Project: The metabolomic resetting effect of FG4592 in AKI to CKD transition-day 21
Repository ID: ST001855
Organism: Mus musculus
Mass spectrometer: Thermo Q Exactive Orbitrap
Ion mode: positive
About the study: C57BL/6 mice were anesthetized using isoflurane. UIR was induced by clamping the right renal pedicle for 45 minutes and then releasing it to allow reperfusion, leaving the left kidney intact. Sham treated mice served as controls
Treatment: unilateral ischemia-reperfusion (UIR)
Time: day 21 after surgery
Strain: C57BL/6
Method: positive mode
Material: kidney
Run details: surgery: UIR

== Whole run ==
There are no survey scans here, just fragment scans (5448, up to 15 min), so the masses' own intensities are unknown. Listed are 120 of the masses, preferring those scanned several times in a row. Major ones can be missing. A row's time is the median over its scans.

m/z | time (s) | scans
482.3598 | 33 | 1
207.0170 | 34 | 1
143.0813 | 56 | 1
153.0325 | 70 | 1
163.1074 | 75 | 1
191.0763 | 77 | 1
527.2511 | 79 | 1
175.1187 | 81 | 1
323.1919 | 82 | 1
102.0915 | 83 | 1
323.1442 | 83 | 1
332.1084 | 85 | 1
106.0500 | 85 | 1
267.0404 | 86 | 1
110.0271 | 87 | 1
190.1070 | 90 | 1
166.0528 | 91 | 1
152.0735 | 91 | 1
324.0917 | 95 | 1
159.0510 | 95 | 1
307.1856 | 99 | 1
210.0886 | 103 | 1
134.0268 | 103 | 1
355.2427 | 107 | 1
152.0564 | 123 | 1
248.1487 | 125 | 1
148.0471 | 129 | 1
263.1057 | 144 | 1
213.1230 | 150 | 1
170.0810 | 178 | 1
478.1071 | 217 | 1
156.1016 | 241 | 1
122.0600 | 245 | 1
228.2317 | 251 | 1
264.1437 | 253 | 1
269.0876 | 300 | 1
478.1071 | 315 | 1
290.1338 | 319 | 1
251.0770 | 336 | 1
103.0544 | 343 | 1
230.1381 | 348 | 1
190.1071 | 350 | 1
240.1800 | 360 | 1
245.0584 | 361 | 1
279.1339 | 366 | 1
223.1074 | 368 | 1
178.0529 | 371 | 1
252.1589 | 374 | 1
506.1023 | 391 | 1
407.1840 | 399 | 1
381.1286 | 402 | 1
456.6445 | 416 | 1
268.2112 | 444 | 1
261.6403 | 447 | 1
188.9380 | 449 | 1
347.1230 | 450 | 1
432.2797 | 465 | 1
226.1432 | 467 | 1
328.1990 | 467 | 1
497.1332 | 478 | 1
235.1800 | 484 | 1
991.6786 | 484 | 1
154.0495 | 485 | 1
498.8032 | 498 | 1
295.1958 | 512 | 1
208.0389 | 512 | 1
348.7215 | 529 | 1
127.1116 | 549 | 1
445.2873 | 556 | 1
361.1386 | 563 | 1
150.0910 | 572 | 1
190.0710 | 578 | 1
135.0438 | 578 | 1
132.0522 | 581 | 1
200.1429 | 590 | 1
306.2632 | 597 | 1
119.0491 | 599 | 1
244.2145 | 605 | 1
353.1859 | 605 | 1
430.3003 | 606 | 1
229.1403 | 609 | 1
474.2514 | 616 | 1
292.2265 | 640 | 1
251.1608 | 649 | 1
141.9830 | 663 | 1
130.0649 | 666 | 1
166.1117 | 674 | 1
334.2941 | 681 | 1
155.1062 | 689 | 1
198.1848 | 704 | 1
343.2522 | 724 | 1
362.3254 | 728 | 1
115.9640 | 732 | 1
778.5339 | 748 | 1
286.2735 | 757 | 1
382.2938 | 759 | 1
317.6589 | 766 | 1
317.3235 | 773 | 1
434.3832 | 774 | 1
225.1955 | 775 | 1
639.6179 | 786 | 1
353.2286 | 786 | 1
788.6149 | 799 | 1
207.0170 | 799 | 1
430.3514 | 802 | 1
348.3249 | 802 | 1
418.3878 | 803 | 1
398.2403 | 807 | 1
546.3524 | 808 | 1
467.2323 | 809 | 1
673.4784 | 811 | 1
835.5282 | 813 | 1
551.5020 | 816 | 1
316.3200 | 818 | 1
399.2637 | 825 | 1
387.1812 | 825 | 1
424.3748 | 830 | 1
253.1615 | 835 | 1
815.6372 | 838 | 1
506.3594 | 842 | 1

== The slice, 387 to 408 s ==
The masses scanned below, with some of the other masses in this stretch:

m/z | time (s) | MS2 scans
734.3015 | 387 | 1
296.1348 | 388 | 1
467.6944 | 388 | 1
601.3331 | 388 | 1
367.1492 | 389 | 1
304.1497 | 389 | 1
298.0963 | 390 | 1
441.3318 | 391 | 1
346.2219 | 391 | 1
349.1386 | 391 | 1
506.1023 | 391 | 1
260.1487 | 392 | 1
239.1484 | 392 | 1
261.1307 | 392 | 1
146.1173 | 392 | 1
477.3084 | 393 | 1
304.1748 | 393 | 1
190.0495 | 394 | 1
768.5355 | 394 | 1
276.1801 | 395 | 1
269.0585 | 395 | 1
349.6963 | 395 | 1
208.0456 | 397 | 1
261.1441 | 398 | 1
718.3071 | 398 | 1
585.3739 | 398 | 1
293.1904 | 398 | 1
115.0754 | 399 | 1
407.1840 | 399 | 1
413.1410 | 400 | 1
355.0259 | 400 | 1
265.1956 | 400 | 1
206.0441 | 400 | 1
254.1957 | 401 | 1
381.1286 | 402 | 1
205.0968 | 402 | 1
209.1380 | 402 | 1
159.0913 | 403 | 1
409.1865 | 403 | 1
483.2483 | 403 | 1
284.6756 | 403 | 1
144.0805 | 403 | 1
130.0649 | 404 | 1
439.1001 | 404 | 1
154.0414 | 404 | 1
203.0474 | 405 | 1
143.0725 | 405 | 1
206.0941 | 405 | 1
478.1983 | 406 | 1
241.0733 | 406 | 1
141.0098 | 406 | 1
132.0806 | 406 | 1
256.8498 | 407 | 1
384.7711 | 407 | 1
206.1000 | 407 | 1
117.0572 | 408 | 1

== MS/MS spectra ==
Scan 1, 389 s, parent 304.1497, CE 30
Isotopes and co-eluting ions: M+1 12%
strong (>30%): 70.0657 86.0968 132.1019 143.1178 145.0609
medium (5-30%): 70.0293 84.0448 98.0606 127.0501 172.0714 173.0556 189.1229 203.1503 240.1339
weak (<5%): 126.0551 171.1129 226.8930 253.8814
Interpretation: C12H22N3O6+; most likely C12H21N3O6 as [M+H]+. No structure assigned.
Peak formulas, by exact mass:
240.1339 C11H18N3O3+
189.1229 C8H17N2O3+
173.0556 C6H9N2O4+
172.0714 C6H10N3O3+
171.1129 C8H15N2O2+
145.0609 C5H9N2O3+
143.1178 C7H15N2O+
132.1019 C6H14NO2+
127.0501 C5H7N2O2+
126.0551 C6H8NO2+
98.0606 C5H8NO+
86.0968 C5H12N+
84.0448 C4H6NO+
70.0657 C4H8N+
70.0293 C3H4NO+

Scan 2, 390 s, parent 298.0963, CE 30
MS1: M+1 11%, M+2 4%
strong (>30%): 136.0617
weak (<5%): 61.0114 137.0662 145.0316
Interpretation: [M+H]+, C11H15N5O3S, CSCC1OC(n2cnc3c(N)ncnc32)C(O)C1O, 5'-methylthioadenosine [level 2] Isomers are not excluded. Class: Nucleosides, nucleotides, and analogues > 5-deoxyribonucleosides.
Peak formulas, by exact mass:
145.0316 C6H9O2S+
136.0617 C5H6N5+ protonated adenine
61.0114 C2H5S+

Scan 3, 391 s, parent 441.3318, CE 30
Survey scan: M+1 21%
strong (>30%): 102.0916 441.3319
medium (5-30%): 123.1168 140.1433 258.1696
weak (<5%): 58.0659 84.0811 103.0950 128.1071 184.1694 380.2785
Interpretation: C24H45N2O5+; most likely C24H44N2O5 as [M+H]+. No structure assigned. Class: Piperidines.
Ranked candidates for C24H44N2O5 [M+H]+:
CC1(C)CC(OC(=O)CCC(=O)OC2CC(C)(C)N(CCO)C(C)(C)C2)CC(C)(C)N1 (in silico) 16%
none of these 84%
Peak formulas, by exact mass:
441.3319 C24H45N2O5+ precursor
258.1696 C13H24NO4+
140.1433 C9H18N+
123.1168 C9H15+
102.0916 C5H12NO+

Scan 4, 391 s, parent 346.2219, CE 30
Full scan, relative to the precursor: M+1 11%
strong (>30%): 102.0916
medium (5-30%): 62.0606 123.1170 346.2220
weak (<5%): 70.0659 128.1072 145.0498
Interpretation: Composition C17H32NO6+; not identified further.
Peak formulas, by exact mass:
346.2220 C17H32NO6+ precursor
145.0498 C6H9O4+
123.1170 C9H15+
102.0916 C5H12NO+
62.0606 C2H8NO+

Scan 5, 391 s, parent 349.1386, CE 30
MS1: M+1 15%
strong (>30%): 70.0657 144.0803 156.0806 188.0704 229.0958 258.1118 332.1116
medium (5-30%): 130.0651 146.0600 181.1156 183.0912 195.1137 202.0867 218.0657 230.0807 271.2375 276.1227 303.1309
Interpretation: C17H21N2O6+; most likely C17H20N2O6 as [M+H]+. No structure assigned.
Peak formulas, by exact mass:
276.1227 C15H18NO4+
230.0807 C13H12NO3+
218.0657 C8H12NO6+
202.0867 C12H12NO2+
195.1137 C10H15N2O2+
188.0704 C11H10NO2+
183.0912 C12H11N2+
156.0806 C11H10N+
146.0600 C9H8NO+
144.0803 C10H10N+
130.0651 C9H8N+
70.0657 C4H8N+

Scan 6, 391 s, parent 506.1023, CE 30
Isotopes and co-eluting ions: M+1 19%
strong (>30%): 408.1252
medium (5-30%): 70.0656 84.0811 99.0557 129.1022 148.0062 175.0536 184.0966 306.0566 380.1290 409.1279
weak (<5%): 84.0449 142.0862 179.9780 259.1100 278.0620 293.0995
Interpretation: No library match. No confident formula. Low-mass fragments fit 129.1022 C6H13N2O+, 99.0557 C4H7N2O+, 84.0811 C5H10N+, 70.0656 C4H8N+.

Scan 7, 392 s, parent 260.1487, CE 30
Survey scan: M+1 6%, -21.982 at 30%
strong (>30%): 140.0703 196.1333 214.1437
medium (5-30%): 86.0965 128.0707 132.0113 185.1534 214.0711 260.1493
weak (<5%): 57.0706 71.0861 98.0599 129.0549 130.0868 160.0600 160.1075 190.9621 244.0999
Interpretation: C12H22NO5+; most likely C12H21NO5 as [M+H]+. No structure assigned. Class: Carboxylic acids and derivatives.
Peak formulas, by exact mass:
260.1493 C12H22NO5+ precursor
214.1437 C11H20NO3+
196.1333 C11H18NO2+
185.1534 C11H21O2+
160.0600 C6H10NO4+
140.0703 C7H10NO2+
129.0549 C6H9O3+
128.0707 C6H10NO2+
86.0965 C5H12N+

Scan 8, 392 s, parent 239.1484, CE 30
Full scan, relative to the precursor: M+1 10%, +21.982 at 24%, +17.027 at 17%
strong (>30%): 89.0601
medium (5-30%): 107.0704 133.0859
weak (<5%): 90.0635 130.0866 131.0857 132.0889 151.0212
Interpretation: Composition C10H23O6+; not identified further. Class: Organooxygen compounds. Possibly formed in the source.
Peak formulas, by exact mass:
133.0859 C6H13O3+
107.0704 C4H11O3+
89.0601 C4H9O2+

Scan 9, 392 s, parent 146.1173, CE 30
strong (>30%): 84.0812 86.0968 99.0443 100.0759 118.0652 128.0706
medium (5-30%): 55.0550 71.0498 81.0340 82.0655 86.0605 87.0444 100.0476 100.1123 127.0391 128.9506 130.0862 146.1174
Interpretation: Composition C7H16NO2+; not identified further.
Peak formulas, by exact mass:
146.1174 C7H16NO2+ precursor
130.0862 C6H12NO2+
100.1123 C6H14N+
100.0759 C5H10NO+
87.0444 C4H7O2+
86.0968 C5H12N+
86.0605 C4H8NO+
84.0812 C5H10N+
82.0655 C5H8N+
71.0498 C4H7O+
55.0550 C4H7+

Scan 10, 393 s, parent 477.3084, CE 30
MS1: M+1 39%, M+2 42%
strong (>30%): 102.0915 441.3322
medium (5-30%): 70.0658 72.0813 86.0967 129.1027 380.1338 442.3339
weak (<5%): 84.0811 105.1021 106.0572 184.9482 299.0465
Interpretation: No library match. Tentative formulas, best first: C24H46ClN2O5+, score 0.11. Losses from the precursor: HCl to 441.3322. Low-mass fragments fit 129.1027 C6H13N2O+, 102.0915 C5H12NO+, 86.0967 C5H12N+, 72.0813 C4H10N+.

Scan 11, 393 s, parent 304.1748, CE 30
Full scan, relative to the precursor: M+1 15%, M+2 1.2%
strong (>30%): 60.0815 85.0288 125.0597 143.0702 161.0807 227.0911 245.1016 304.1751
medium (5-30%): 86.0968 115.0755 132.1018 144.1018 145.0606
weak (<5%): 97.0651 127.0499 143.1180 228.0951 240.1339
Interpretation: [M+H]+ of CAR 7:1;O2, C14H25NO6 (rule-based lipid annotation).
Peak formulas, by exact mass:
304.1751 C14H26NO6+ precursor
245.1016 C11H17O6+
227.0911 C11H15O5+
161.0807 C7H13O4+
144.1018 C7H14NO2+
143.0702 C7H11O3+
132.1018 C6H14NO2+
125.0597 C7H9O2+
115.0755 C6H11O2+
97.0651 C6H9O+
86.0968 C5H12N+
85.0288 C4H5O2+
60.0815 C3H10N+

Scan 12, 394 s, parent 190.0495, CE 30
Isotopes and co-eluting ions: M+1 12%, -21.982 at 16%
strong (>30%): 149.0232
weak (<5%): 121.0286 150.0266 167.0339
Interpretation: Ion formula probably C10H8NO3+.
Peak formulas, by exact mass:
149.0232 C8H5O3+

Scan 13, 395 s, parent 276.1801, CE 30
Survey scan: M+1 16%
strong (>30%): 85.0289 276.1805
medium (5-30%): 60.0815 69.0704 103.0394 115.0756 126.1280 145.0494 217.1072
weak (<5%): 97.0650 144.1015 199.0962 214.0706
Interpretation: CAR 6:0;O, C13H25NO5, [M+H]+; acylcarnitine by its class-specific fragments. Only the carbons, unsaturation and extra oxygens of the chain are known.
Peak formulas, by exact mass:
276.1805 C13H26NO5+ precursor
217.1072 C10H17O5+
199.0962 C10H15O4+
145.0494 C6H9O4+
126.1280 C8H16N+
115.0756 C6H11O2+
103.0394 C4H7O3+
97.0650 C6H9O+
85.0289 C4H5O2+
69.0704 C5H9+
60.0815 C3H10N+

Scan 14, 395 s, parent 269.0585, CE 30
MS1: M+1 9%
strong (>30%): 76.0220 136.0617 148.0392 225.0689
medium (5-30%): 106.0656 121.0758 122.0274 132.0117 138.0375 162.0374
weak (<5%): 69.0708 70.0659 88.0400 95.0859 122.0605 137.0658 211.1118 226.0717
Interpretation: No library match. No confident formula. Losses from the precursor: CO2 to 225.0689. Low-mass fragments fit 148.0392 C8H6NO2+, 121.0758 C7H9N2+, 106.0656 C7H8N+.

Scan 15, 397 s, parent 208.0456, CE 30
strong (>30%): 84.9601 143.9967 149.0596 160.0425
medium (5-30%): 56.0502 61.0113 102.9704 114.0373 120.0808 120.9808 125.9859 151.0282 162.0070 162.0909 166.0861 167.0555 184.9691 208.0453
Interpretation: Ion formula probably C7H14NO2S2+. The call may need more than this one scan. Much of the strong signal is not assigned to this ion. The spectrum may be mixed.

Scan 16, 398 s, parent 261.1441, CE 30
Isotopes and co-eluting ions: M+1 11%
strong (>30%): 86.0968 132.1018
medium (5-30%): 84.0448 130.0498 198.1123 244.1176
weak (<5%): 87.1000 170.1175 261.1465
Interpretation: [M+H]+ of gamma-Glutamylleucine (C11H20N2O5); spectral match. CC(C)CC(N=C(O)CCC(N)C(=O)O)C(=O)O A positional isomer or stereoisomer could give the same spectrum. Belongs to Organic acids and derivatives / Carboxylic acids and derivatives.
Peak formulas, by exact mass:
261.1465 C11H21N2O5+ precursor
244.1176 C11H18NO5+
198.1123 C10H16NO3+
170.1175 C9H16NO2+
132.1018 C6H14NO2+
130.0498 C5H8NO3+
86.0968 C5H12N+
84.0448 C4H6NO+

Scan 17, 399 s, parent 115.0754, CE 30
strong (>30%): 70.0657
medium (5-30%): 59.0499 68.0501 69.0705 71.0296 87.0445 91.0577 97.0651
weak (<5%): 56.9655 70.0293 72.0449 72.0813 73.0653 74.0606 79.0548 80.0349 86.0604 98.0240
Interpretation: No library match. No confident formula. Low-mass fragments fit 97.0651 C6H9O+, 87.0445 C4H7O2+, 70.0657 C4H8N+, 69.0705 C5H9+, 68.0501 C4H6N+. Often a marker: 70.0657 (proline immonium); isomers are possible. The spectrum may be mixed.

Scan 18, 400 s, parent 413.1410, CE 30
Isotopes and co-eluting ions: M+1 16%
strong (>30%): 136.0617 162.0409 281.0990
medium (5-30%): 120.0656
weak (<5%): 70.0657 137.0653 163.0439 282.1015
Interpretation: Neutral formula C15H20N6O8 ([M+H]+); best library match N6-Threonylcarbamoyladenosine, SMILES CC(O)C(NC(=O)Nc1ncnc2c1ncn2C1OC(CO)C(O)C1O)C(=O)O. Isomers are not excluded.
Peak formulas, by exact mass:
281.0990 C10H13N6O4+
136.0617 C5H6N5+ protonated adenine
120.0656 C4H10NO3+

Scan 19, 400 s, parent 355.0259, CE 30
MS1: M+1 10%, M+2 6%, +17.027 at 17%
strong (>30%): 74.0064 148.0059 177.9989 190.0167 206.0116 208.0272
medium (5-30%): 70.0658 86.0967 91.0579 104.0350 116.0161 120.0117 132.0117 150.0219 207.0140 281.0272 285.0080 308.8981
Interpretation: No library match. No confident formula. Low-mass fragments fit 86.0967 C5H12N+, 70.0658 C4H8N+. Often a marker: 70.0658 (proline immonium); isomers are possible.

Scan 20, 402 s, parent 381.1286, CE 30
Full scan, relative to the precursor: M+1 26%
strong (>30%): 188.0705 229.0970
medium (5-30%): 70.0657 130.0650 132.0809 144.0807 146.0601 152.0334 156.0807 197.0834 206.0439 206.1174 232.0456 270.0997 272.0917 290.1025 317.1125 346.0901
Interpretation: C17H21N2O8+; most likely C17H20N2O8 as [M+H]+. No structure assigned.
Ranked candidates for C17H20N2O8 [M+H]+:
O=C(O)C(Cc1c[nH]c2ccccc12)NC(=O)C1OC(O)C(O)C(O)C1O (in silico) 6%
NC(Cc1cn(C2OC(C(=O)O)C(O)C(O)C2O)c2ccccc12)C(=O)O (in silico) 4%
none of these 90%
Peak formulas, by exact mass:
317.1125 C16H17N2O5+
290.1025 C15H16NO5+
272.0917 C15H14NO4+
270.0997 C15H14N2O3+•
232.0456 C8H10NO7+
229.0970 C13H13N2O2+
206.1174 C12H16NO2+
188.0705 C11H10NO2+
156.0807 C11H10N+
152.0334 C7H6NO3+
146.0601 C9H8NO+
144.0807 C10H10N+
132.0809 C9H10N+
130.0650 C9H8N+
70.0657 C4H8N+

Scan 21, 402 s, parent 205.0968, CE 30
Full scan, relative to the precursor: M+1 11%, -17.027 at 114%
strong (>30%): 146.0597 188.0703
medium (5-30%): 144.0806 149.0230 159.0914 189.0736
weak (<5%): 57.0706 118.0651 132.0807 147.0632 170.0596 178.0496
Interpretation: Tryptophan, C11H12N2O2, [M+H]+, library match (level 2). SMILES c1[nH]c2ccccc2c1CC(N)C(=O)O Could also be O=C(O)CNCc1c[nH]c2ccccc12.
Peak formulas, by exact mass:
188.0703 C11H10NO2+
170.0596 C11H8NO+
159.0914 C10H11N2+
146.0597 C9H8NO+
144.0806 C10H10N+
132.0807 C9H10N+
118.0651 C8H8N+

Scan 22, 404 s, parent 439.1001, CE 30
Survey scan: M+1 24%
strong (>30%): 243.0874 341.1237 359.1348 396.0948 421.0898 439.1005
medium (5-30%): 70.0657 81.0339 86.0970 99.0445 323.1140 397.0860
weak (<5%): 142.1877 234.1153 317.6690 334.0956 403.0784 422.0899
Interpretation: C17H20N4O8P+; most likely C17H19N4O8P as [M+H]+. No structure assigned. Class: Pteridines and derivatives.
Ranked candidates:
Cc1cc2nc3c(O)nc(=O)nc-3n(CC(O)C(O)C3COP(=O)(O)O3)c2cc1C as [M+H]+ 17%
flavin mononucleotide, Cc1cc2nc3c(O)nc(=O)nc-3n(CC(O)C(O)C(O)COP(=O)(O)O)c2cc1C as [M+H-H2O]+ 4%
none of these 79%
Peak formulas, by exact mass:
439.1005 C17H20N4O8P+ precursor
396.0948 C16H19N3O7P+
359.1348 C17H19N4O5+
334.0956 C15H17N3O4P+
99.0445 C5H7O2+
86.0970 C5H12N+
81.0339 C5H5O+
70.0657 C4H8N+

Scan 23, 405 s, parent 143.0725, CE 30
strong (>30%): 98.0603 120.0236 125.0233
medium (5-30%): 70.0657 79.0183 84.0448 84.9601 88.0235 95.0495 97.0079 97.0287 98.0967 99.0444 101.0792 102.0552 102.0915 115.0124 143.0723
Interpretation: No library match. No confident formula. Low-mass fragments fit 99.0444 C5H7O2+, 97.0287 C5H5O2+, 95.0495 C6H7O+. The spectrum may be mixed.

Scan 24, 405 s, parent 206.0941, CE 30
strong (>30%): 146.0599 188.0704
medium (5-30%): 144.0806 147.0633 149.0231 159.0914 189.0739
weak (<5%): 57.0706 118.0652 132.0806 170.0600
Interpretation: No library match. No confident formula. Low-mass fragments fit 159.0914 C10H11N2+, 149.0231 C8H5O3+, 146.0599 C9H8NO+, 144.0806 C10H10N+. The spectrum may be mixed.

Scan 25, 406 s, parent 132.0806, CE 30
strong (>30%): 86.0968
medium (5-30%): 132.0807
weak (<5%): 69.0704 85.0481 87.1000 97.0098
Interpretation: Composition C9H10N+; not identified further. Possibly formed in the source. Much of the strong signal is not assigned to this ion. The spectrum may be mixed.

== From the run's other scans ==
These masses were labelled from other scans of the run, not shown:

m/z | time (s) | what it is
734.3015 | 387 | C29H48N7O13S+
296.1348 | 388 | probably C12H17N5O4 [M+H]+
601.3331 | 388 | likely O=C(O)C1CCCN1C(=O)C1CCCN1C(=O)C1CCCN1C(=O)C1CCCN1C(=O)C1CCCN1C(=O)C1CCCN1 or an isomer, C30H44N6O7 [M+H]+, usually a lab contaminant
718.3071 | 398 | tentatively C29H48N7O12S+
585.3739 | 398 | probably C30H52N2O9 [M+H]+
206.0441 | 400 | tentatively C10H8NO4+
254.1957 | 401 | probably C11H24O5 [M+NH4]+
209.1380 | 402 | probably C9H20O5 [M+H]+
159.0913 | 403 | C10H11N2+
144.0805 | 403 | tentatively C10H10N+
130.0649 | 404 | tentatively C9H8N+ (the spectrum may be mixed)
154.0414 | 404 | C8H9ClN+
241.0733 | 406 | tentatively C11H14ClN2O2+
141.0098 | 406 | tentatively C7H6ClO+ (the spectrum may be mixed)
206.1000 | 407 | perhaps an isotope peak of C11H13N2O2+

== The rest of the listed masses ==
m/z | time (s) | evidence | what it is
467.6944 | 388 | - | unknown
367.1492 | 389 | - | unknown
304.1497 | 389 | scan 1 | probably C12H21N3O6 [M+H]+
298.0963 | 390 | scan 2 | putatively 5'-methylthioadenosine, C11H15N5O3S [M+H]+
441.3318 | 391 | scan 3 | probably C24H44N2O5 [M+H]+
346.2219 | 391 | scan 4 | C17H32NO6+
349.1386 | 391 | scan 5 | probably C17H20N2O6 [M+H]+
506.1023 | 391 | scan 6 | unknown
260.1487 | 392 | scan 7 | probably C12H21NO5 [M+H]+
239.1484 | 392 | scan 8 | C10H23O6+
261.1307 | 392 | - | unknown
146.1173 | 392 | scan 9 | C7H16NO2+
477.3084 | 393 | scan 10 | unknown
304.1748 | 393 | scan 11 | CAR 7:1;O2, C14H25NO6 [M+H]+
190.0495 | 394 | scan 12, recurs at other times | tentatively C10H8NO3+ (perhaps background, or a peak's tail)
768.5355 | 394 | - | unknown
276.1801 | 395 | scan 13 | CAR 6:0;O, C13H25NO5 [M+H]+
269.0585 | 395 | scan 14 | unknown
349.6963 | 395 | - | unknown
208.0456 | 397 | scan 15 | tentatively C7H14NO2S2+ (the spectrum may be mixed)
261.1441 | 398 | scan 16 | putatively gamma-Glutamylleucine or an isomer, C11H20N2O5 [M+H]+
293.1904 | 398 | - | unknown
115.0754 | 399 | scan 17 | unknown
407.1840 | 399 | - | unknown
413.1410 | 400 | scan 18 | putatively N6-Threonylcarbamoyladenosine, C15H20N6O8 [M+H]+
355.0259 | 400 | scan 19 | unknown
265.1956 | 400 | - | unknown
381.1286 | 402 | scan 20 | probably C17H20N2O8 [M+H]+
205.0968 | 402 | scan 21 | putatively Tryptophan or an isomer, C11H12N2O2 [M+H]+
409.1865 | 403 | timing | probably [2M+H]+ of the molecule that gives 205.0968 (putatively Tryptophan or an isomer)
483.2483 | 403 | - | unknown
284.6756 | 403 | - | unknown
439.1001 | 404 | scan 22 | probably C17H19N4O8P [M+H]+
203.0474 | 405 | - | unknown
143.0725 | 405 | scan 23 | unknown
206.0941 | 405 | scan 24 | unknown
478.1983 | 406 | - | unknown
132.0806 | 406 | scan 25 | probably C9H10N+ (the spectrum may be mixed)
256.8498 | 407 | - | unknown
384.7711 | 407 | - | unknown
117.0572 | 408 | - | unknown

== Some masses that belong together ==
- At 402 s, 2 masses probably come from one molecule, putatively Tryptophan or an isomer (C11H12N2O2): 205.0968 [M+H]+ and 409.1865 [2M+H]+.